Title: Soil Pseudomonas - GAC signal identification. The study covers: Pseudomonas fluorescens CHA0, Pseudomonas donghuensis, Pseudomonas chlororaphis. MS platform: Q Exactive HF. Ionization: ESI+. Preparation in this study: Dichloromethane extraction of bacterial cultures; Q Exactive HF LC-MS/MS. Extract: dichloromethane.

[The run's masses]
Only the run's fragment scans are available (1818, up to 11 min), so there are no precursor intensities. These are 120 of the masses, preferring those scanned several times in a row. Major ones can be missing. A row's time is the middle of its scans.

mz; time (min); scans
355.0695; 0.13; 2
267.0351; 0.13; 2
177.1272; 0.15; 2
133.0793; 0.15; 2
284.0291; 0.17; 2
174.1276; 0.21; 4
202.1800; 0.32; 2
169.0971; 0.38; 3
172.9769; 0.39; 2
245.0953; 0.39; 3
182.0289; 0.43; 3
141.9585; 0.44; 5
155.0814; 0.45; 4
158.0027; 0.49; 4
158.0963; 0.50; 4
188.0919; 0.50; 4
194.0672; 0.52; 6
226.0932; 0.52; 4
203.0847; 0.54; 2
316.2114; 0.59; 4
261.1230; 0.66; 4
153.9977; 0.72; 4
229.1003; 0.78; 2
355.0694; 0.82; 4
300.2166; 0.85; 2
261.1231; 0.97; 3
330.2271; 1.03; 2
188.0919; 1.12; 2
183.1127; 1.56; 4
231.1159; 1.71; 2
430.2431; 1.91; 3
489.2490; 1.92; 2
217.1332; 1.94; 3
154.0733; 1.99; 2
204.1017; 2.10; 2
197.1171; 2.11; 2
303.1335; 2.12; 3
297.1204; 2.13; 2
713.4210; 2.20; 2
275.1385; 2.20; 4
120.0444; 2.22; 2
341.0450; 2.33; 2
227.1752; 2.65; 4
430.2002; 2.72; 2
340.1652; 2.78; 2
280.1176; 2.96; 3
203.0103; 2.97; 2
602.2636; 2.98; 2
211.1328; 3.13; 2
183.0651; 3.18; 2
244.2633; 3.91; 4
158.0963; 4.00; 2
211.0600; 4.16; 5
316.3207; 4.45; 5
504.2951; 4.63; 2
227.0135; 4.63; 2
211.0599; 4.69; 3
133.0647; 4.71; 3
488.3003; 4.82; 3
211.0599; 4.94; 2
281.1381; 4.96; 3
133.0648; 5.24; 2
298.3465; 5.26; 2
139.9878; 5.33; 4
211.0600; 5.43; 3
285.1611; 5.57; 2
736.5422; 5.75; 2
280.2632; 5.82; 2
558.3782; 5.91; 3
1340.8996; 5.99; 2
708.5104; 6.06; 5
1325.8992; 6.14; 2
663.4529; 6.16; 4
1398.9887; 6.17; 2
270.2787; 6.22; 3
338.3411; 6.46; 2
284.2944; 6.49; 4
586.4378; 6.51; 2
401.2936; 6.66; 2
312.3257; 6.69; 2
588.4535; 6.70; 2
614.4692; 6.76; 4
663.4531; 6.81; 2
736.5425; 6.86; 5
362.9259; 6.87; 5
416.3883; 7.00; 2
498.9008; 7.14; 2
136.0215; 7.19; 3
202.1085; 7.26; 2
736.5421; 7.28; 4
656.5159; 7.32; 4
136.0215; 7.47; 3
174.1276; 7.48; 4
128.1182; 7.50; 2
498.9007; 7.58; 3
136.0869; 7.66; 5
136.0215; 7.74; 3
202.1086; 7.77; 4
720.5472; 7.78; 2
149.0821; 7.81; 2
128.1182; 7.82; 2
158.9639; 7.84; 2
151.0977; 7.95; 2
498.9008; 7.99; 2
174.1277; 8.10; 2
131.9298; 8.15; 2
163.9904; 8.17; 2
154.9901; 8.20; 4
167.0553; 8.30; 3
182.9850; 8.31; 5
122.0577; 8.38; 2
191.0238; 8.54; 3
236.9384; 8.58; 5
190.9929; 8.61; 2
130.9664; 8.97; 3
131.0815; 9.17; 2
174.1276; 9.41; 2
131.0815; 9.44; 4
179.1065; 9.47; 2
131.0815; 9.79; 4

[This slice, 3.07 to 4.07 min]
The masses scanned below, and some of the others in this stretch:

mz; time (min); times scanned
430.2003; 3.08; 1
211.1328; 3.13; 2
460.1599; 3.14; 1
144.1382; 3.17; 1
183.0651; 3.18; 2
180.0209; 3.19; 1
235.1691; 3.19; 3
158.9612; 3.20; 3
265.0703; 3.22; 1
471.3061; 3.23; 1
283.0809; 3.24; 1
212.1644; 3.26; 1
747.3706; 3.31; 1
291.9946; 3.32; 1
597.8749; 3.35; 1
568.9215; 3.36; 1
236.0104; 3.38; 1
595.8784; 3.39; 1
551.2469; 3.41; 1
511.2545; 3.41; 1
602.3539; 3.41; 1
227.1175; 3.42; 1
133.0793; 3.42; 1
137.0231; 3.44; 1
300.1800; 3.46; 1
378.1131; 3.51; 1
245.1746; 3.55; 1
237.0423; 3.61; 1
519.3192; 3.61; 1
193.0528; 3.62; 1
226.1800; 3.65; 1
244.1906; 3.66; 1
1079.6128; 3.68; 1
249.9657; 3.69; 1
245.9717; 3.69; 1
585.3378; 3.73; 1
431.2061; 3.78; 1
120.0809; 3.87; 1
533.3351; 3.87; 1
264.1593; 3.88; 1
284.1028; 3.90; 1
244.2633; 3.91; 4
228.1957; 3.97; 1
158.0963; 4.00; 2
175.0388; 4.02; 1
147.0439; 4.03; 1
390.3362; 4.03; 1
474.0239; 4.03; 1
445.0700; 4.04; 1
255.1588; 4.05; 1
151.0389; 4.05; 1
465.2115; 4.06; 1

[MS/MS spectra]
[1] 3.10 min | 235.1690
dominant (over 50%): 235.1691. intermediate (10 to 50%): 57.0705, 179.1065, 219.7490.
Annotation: Tentatively 3,5-Ditert-butyl-4-hydroxybenzaldehyde, CC(C)(C)c1cc(C=O)cc(C(C)(C)C)c1O or a related isomer (C15H22O2, [M+H]+).
Structure candidates for C15H22O2 [M+H]+, most likely first:
- 48% 3,5-Ditert-butyl-4-hydroxybenzaldehyde, CC(C)(C)c1cc(C=O)cc(C(C)(C)C)c1O
- 13% 3,5-Di-tert-butylsalicylaldehyde, CC(C)(C)c1cc(C=O)c(O)c(C(C)(C)C)c1
- 39% something else
Peak assignments:
- 57.0705 C4H9+ (C11H14O2 lost)
- 179.1065 C11H15O2+ (C4H8 lost)
- 235.1691 precursor

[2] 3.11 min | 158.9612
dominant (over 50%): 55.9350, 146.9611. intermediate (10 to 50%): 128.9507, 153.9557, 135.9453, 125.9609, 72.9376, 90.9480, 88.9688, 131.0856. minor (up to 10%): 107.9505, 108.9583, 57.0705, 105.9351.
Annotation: Reads as inorganic or metal-containing ion.

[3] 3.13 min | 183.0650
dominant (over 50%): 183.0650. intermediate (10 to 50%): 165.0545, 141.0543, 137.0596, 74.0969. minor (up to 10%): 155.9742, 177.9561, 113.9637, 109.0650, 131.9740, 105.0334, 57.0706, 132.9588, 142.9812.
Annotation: Tentatively 4-O-Methylphloracetophenone, COc1cc(O)c(C(C)=O)c(O)c1 or a related isomer (C9H10O4, [M+H]+). Likely class: Organooxygen compounds.
Structure candidates for C9H10O4 [M+H]+, most likely first:
- 17% 4-O-Methylphloracetophenone, COc1cc(O)c(C(C)=O)c(O)c1
- 9% COc1cc(O)cc(O)c1C(C)=O
- 74% something else
Peak assignments:
- 105.0334 C7H5O+ (C2H6O3 lost)
- 109.0650 C7H9O+ (C2H2O3 lost)
- 137.0596 C8H9O2+ (CH2O2 lost)
- 141.0543 C7H9O3+ (C2H2O lost)
- 165.0545 C9H9O3+ (H2O lost)
- 183.0650 precursor

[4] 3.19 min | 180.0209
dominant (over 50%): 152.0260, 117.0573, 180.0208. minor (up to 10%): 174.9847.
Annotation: Likely formula C9H6ClNO ([M+H]+, ion C9H7ClNO+).
Peak assignments:
- 117.0573 C8H7N+•
- 152.0260 C8H7ClN+ (CO lost)
- 180.0208 precursor

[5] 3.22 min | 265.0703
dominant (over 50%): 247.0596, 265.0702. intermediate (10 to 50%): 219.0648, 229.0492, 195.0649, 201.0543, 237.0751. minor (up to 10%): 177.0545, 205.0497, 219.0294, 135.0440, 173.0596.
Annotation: Ion formula C13H13O6+; adduct and structure open.
Peak assignments:
- 135.0440 C8H7O2+ (C5H6O4 lost)
- 173.0596 C11H9O2+ (C2H4O4 lost)
- 177.0545 C10H9O3+ (C3H4O3 lost)
- 195.0649 C10H11O4+ (C3H2O2 lost)
- 201.0543 C12H9O3+ (CH2O2 + H2O lost)
- 205.0497 C11H9O4+ (C2H4O2 lost)
- 219.0294 C11H7O5+ (C2H6O lost)
- 219.0648 C12H11O4+ (CH2O2 lost)
- 229.0492 C13H9O4+ (2 H2O lost)
- 237.0751 C12H13O5+ (CO lost)
- 247.0596 C13H11O5+ (H2O lost)
- 265.0702 precursor

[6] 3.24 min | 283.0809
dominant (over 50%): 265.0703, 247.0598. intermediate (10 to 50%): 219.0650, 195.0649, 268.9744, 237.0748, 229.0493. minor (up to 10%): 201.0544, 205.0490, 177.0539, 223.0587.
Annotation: Likely formula C13H14O7 ([M+H]+, ion C13H15O7+).
Peak assignments:
- 177.0539 C10H9O3+ (C3H6O4 lost)
- 195.0649 C10H11O4+ (C3H4O3 lost)
- 201.0544 C12H9O3+
- 205.0490 C11H9O4+ (C2H6O3 lost)
- 219.0650 C12H11O4+ (CH2O2 + H2O lost)
- 229.0493 C13H9O4+ (3 H2O lost)
- 247.0598 C13H11O5+ (2 H2O lost)
- 265.0703 C13H13O6+ (H2O lost)

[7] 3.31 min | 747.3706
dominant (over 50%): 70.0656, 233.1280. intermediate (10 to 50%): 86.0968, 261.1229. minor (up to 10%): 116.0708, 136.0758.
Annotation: Ion formula C39H51N6O9+; adduct and structure open. Likely class: Polypeptides.
Peak assignments:
- 70.0656 C4H8N+
- 86.0968 C5H12N+
- 116.0708 C5H10NO2+
- 136.0758 C8H10NO+
- 233.1280 C13H17N2O2+
- 261.1229 C14H17N2O3+

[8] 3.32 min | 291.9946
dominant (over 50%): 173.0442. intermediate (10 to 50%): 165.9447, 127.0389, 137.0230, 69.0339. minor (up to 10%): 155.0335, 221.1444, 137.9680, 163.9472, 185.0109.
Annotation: By mass alone: 69.0339 C4H5O+. Formula: undetermined. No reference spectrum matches.

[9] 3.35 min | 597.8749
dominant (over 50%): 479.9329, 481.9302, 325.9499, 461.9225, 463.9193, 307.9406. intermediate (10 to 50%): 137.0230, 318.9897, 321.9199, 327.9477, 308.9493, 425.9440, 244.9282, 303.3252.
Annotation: Reads as inorganic or metal-containing ion.

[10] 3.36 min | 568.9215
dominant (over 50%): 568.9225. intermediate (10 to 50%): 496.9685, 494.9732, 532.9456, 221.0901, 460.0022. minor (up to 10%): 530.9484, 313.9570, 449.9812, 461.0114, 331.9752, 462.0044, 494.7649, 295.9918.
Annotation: Reads as inorganic or metal-containing ion.

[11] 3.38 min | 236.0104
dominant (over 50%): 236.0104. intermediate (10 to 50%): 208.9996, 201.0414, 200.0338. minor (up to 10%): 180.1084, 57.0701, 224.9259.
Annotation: Losses from the precursor: HCN to 208.9996, HCl to 200.0338. Formula: undetermined. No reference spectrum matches.

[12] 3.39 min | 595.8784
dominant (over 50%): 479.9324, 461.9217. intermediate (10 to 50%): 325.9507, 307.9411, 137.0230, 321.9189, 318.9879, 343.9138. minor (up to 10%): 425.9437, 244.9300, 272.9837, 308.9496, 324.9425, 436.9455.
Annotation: Reads as inorganic or metal-containing ion.

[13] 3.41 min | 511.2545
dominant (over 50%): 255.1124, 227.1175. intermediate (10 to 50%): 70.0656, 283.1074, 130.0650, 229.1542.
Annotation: Likely formula C27H34N4O6 ([M+H]+, ion C27H35N4O6+).
Peak assignments:
- 70.0656 C4H8N+
- 130.0650 C9H8N+
- 227.1175 C14H15N2O+
- 229.1542 C11H21N2O3+
- 255.1124 C15H15N2O2+
- 283.1074 C16H15N2O3+

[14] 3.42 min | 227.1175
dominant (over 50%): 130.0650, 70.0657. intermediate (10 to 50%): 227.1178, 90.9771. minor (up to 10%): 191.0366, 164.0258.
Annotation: Ion formula C14H15N2O+; adduct and structure open. Likely class: Indoles and derivatives.
Peak assignments:
- 70.0657 C4H8N+ (C10H7NO lost)
- 130.0650 C9H8N+ (C5H7NO lost)
- 227.1178 precursor

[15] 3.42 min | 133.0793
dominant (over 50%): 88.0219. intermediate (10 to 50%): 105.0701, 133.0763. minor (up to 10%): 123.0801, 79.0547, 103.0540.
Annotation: Losses from the precursor: C2H7N to 88.0219. Formula: undetermined. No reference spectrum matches.

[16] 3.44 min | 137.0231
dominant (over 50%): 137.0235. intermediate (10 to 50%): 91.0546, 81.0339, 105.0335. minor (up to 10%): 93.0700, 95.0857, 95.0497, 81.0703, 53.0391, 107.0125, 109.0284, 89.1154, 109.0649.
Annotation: Ion formula C7H5O3+; adduct and structure open.

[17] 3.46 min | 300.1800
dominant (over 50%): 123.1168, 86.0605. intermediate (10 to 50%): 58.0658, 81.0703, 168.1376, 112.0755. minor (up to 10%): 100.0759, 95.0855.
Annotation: Ion formula C15H26NO5+; adduct and structure open.
Peak assignments:
- 58.0658 C3H8N+
- 81.0703 C6H9+
- 86.0605 C4H8NO+
- 95.0855 C7H11+
- 100.0759 C5H10NO+
- 112.0755 C6H10NO+ (C9H16O4 lost)
- 123.1168 C9H15+ (C6H11NO5 lost)
- 168.1376 C10H18NO+ (C5H8O4 lost)

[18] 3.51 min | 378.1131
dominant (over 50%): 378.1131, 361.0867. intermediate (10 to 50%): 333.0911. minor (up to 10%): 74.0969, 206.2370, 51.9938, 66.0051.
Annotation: Losses from the precursor: NH3 to 361.0867, CH3NO to 333.0911. By mass alone: 74.0969 C4H12N+. Ranked ion formulas (unconfirmed): C20H19F3NOS+, score 0.48; C18H22ClN3O2P+, score 0.13; C25H16NO3+, score 0.13. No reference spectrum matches.

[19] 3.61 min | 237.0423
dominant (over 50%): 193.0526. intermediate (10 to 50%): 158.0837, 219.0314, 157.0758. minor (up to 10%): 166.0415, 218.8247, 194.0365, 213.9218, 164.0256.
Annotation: Ion formula C11H10ClN2O2+; adduct and structure open.
Peak assignments:
- 157.0758 C10H9N2+ (CHClO2 lost)
- 158.0837 C10H10N2+•
- 164.0256 C9H7ClN+ (C2H3NO2 lost)
- 166.0415 C9H9ClN+ (C2HNO2 lost)
- 193.0526 C10H10ClN2+ (CO2 lost)
- 194.0365 C10H9ClNO+ (HNCO lost)
- 219.0314 C11H8ClN2O+ (H2O lost)

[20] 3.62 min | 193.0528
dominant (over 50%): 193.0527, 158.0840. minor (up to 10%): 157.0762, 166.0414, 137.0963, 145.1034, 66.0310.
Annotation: Likely formula C10H9ClN2 ([M+H]+, ion C10H10ClN2+).
Peak assignments:
- 157.0762 C10H9N2+ (HCl lost)
- 158.0840 C10H10N2+•
- 166.0414 C9H9ClN+ (HCN lost)
- 193.0527 precursor

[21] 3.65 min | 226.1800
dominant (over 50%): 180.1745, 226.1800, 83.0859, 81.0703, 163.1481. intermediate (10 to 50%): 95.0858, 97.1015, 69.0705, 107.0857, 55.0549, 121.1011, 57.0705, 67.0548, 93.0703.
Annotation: Ion formula C13H24NO2+; adduct and structure open.
Peak assignments:
- 55.0549 C4H7+ (C9H17NO2 lost)
- 57.0705 C4H9+ (C9H15NO2 lost)
- 67.0548 C5H7+ (C8H17NO2 lost)
- 69.0705 C5H9+ (C8H15NO2 lost)
- 81.0703 C6H9+ (C7H15NO2 lost)
- 83.0859 C6H11+ (C7H13NO2 lost)
- 93.0703 C7H9+ (C6H15NO2 lost)
- 95.0858 C7H11+ (C6H13NO2 lost)
- 97.1015 C7H13+ (C6H11NO2 lost)
- 107.0857 C8H11+ (C5H13NO2 lost)
- 121.1011 C9H13+ (C4H11NO2 lost)
- 163.1481 C12H19+ (CH5NO2 lost)
- 180.1745 C12H22N+ (CH2O2 lost)
- 226.1800 precursor

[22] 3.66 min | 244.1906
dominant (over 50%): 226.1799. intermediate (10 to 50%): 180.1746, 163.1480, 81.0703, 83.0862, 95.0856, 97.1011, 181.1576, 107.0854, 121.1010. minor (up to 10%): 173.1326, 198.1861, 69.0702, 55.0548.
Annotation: Likely formula C13H25NO3 ([M+H]+, ion C13H26NO3+). Likely class: Fatty Acyls.
Structure candidates for C13H25NO3 [M+H]+, most likely first:
- 21% 13-amino-13-oxotridecanoic acid, NC(=O)CCCCCCCCCCCC(=O)O (in silico)
- 79% something else
Peak assignments:
- 55.0548 C4H7+ (C9H19NO3 lost)
- 69.0702 C5H9+ (C8H17NO3 lost)
- 81.0703 C6H9+ (C7H17NO3 lost)
- 83.0862 C6H11+ (C7H15NO3 lost)
- 95.0856 C7H11+ (C6H15NO3 lost)
- 97.1011 C7H13+ (C6H13NO3 lost)
- 107.0854 C8H11+
- 121.1010 C9H13+
- 163.1480 C12H19+
- 173.1326 C13H17+
- 180.1746 C12H22N+ (CH2O2 + H2O lost)
- 198.1861 C12H24NO+ (CH2O2 lost)
- 226.1799 C13H24NO2+ (H2O lost)

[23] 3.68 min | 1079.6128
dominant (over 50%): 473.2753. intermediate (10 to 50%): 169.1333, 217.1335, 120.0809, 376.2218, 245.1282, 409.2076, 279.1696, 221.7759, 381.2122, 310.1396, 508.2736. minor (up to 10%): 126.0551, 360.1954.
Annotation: By mass alone: 169.1333 C9H17N2O+, 126.0551 C6H8NO2+, 120.0809 C8H10N+. Often a marker: 120.0809 (phenylalanine immonium); isomers are possible. Formula: undetermined. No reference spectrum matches.

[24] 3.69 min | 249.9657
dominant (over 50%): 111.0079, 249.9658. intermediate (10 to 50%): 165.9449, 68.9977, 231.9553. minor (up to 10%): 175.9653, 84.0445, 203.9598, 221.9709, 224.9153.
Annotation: Losses from the precursor: H2O to 231.9553. By mass alone: 111.0079 C5H3O3+. Formula: undetermined. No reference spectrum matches.

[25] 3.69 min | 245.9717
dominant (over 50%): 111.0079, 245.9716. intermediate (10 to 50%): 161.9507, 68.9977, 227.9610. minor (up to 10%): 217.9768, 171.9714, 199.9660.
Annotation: Likely formula C9H5Cl2NO3 ([M+H]+, ion C9H6Cl2NO3+).
Peak assignments:
- 68.9977 C3HO2+ (C6H5Cl2NO lost)
- 111.0079 C5H3O3+ (C4H3Cl2N lost)
- 161.9507 C5H2Cl2NO+ (C4H4O2 lost)
- 171.9714 C7H4Cl2N+ (C2H2O3 lost)
- 199.9660 C8H4Cl2NO+ (CH2O2 lost)
- 217.9768 C8H6Cl2NO2+ (CO lost)
- 227.9610 C9H4Cl2NO2+ (H2O lost)
- 245.9716 precursor

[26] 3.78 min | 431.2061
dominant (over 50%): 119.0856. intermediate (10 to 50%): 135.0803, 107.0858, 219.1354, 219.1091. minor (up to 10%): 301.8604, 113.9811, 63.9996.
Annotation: Ion formula C24H31O7+; adduct and structure open.
Peak assignments:
- 107.0858 C8H11+
- 119.0856 C9H11+
- 135.0803 C9H11O+

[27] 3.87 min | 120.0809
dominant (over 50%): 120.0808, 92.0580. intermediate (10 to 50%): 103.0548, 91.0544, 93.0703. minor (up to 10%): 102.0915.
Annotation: Ion formula C8H10N+; adduct and structure open.
Peak assignments:
- 91.0544 C7H7+ (CH3N lost)
- 93.0703 C7H9+ (HCN lost)
- 103.0548 C8H7+ (NH3 lost)
- 120.0808 precursor

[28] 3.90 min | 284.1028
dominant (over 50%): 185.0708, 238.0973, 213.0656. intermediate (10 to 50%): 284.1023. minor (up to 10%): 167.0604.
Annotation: Likely formula C15H13N3O3 ([M+H]+, ion C15H14N3O3+).
Structure candidates for C15H13N3O3 [M+H]+, most likely first:
- 29% 2-(9H-pyrido[3,4-b]indole-3-carbonylamino)propanoic acid, CC(NC(=O)c1cc2c(cn1)[nH]c1ccccc12)C(=O)O
- 15% CC(NC(=O)c1nccc2c1[nH]c1ccccc12)C(=O)O (in silico)
- 56% something else
Peak assignments:
- 167.0604 C11H7N2+ (C4H7NO3 lost)
- 185.0708 C11H9N2O+ (C4H5NO2 lost)
- 213.0656 C12H9N2O2+ (C3H5NO lost)
- 238.0973 C14H12N3O+ (CH2O2 lost)
- 284.1023 precursor

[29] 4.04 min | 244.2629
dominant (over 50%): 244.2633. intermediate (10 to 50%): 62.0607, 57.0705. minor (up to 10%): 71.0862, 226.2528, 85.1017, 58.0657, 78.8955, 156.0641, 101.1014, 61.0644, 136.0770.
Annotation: Likely formula C15H33NO ([M+H]+, ion C15H34NO+).
Structure candidates for C15H33NO [M+H]+, most likely first:
- 15% 2-(tridecan-2-ylamino)ethanol, CCCCCCCCCCCC(C)NCCO
- 85% something else
Peak assignments:
- 57.0705 C4H9+ (C11H25NO lost)
- 58.0657 C3H8N+ (C12H26O lost)
- 61.0644 C3H9O+ (C12H25N lost)
- 62.0607 C2H8NO+ (C13H26 lost)
- 71.0862 C5H11+ (C10H23NO lost)
- 85.1017 C6H13+ (C9H21NO lost)
- 226.2528 C15H32N+ (H2O lost)
- 244.2633 precursor

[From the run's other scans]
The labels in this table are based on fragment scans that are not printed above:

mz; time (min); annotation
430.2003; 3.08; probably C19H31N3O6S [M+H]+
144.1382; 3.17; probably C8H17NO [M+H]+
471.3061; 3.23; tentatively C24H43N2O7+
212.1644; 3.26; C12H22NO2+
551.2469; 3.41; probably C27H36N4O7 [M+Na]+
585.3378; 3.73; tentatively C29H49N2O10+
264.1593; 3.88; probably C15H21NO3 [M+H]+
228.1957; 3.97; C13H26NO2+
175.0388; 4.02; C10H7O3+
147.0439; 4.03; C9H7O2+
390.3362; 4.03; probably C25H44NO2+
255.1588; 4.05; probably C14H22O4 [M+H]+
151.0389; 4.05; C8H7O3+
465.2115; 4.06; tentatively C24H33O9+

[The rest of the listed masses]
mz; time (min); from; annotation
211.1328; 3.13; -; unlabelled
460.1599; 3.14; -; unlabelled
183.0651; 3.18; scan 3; tentatively 4-O-Methylphloracetophenone or an isomer, C9H10O4 [M+H]+
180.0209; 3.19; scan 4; probably C9H6ClNO [M+H]+
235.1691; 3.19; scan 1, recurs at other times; tentatively 3,5-Ditert-butyl-4-hydroxybenzaldehyde or an isomer, C15H22O2 [M+H]+, usually a lab contaminant (perhaps background, or a peak's tail)
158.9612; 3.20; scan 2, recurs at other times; probably an inorganic or metal-containing ion (perhaps background, or a peak's tail)
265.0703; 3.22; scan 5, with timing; probably [M+H-H2O]+ of the molecule that gives 283.0809 (C13H14O7)
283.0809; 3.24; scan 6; probably C13H14O7 [M+H]+
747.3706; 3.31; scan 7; C39H51N6O9+
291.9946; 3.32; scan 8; unlabelled
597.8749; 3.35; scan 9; probably an inorganic or metal-containing ion
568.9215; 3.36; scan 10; probably an inorganic or metal-containing ion
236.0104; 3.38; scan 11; unlabelled
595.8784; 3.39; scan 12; probably an inorganic or metal-containing ion
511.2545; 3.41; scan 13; probably C27H34N4O6 [M+H]+
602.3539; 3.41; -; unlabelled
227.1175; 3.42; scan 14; C14H15N2O+
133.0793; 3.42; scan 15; unlabelled
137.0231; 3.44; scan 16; probably C7H5O3+
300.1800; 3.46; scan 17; C15H26NO5+
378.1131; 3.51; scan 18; unlabelled
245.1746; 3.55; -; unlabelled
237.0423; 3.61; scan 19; C11H10ClN2O2+
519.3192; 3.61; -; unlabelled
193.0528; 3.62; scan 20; probably C10H9ClN2 [M+H]+
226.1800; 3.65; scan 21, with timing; probably [M+H-H2O]+ of the molecule that gives 244.1906 (C13H25NO3)
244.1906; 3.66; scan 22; probably C13H25NO3 [M+H]+
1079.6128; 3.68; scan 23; unlabelled
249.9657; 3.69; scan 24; unlabelled
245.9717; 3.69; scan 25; probably C9H5Cl2NO3 [M+H]+
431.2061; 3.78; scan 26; C24H31O7+
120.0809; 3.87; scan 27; C8H10N+
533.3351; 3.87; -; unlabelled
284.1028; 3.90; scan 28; probably C15H13N3O3 [M+H]+
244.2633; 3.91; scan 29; probably C15H33NO [M+H]+
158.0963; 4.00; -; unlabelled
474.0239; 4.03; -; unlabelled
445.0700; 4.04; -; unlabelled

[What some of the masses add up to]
- At 3.24 min, 2 masses probably come from one molecule, C13H14O7: 283.0809 [M+H]+ and 265.0703 [M+H-H2O]+.
- At 3.66 min, 2 masses probably come from one molecule, C13H25NO3: 244.1906 [M+H]+ and 226.1800 [M+H-H2O]+.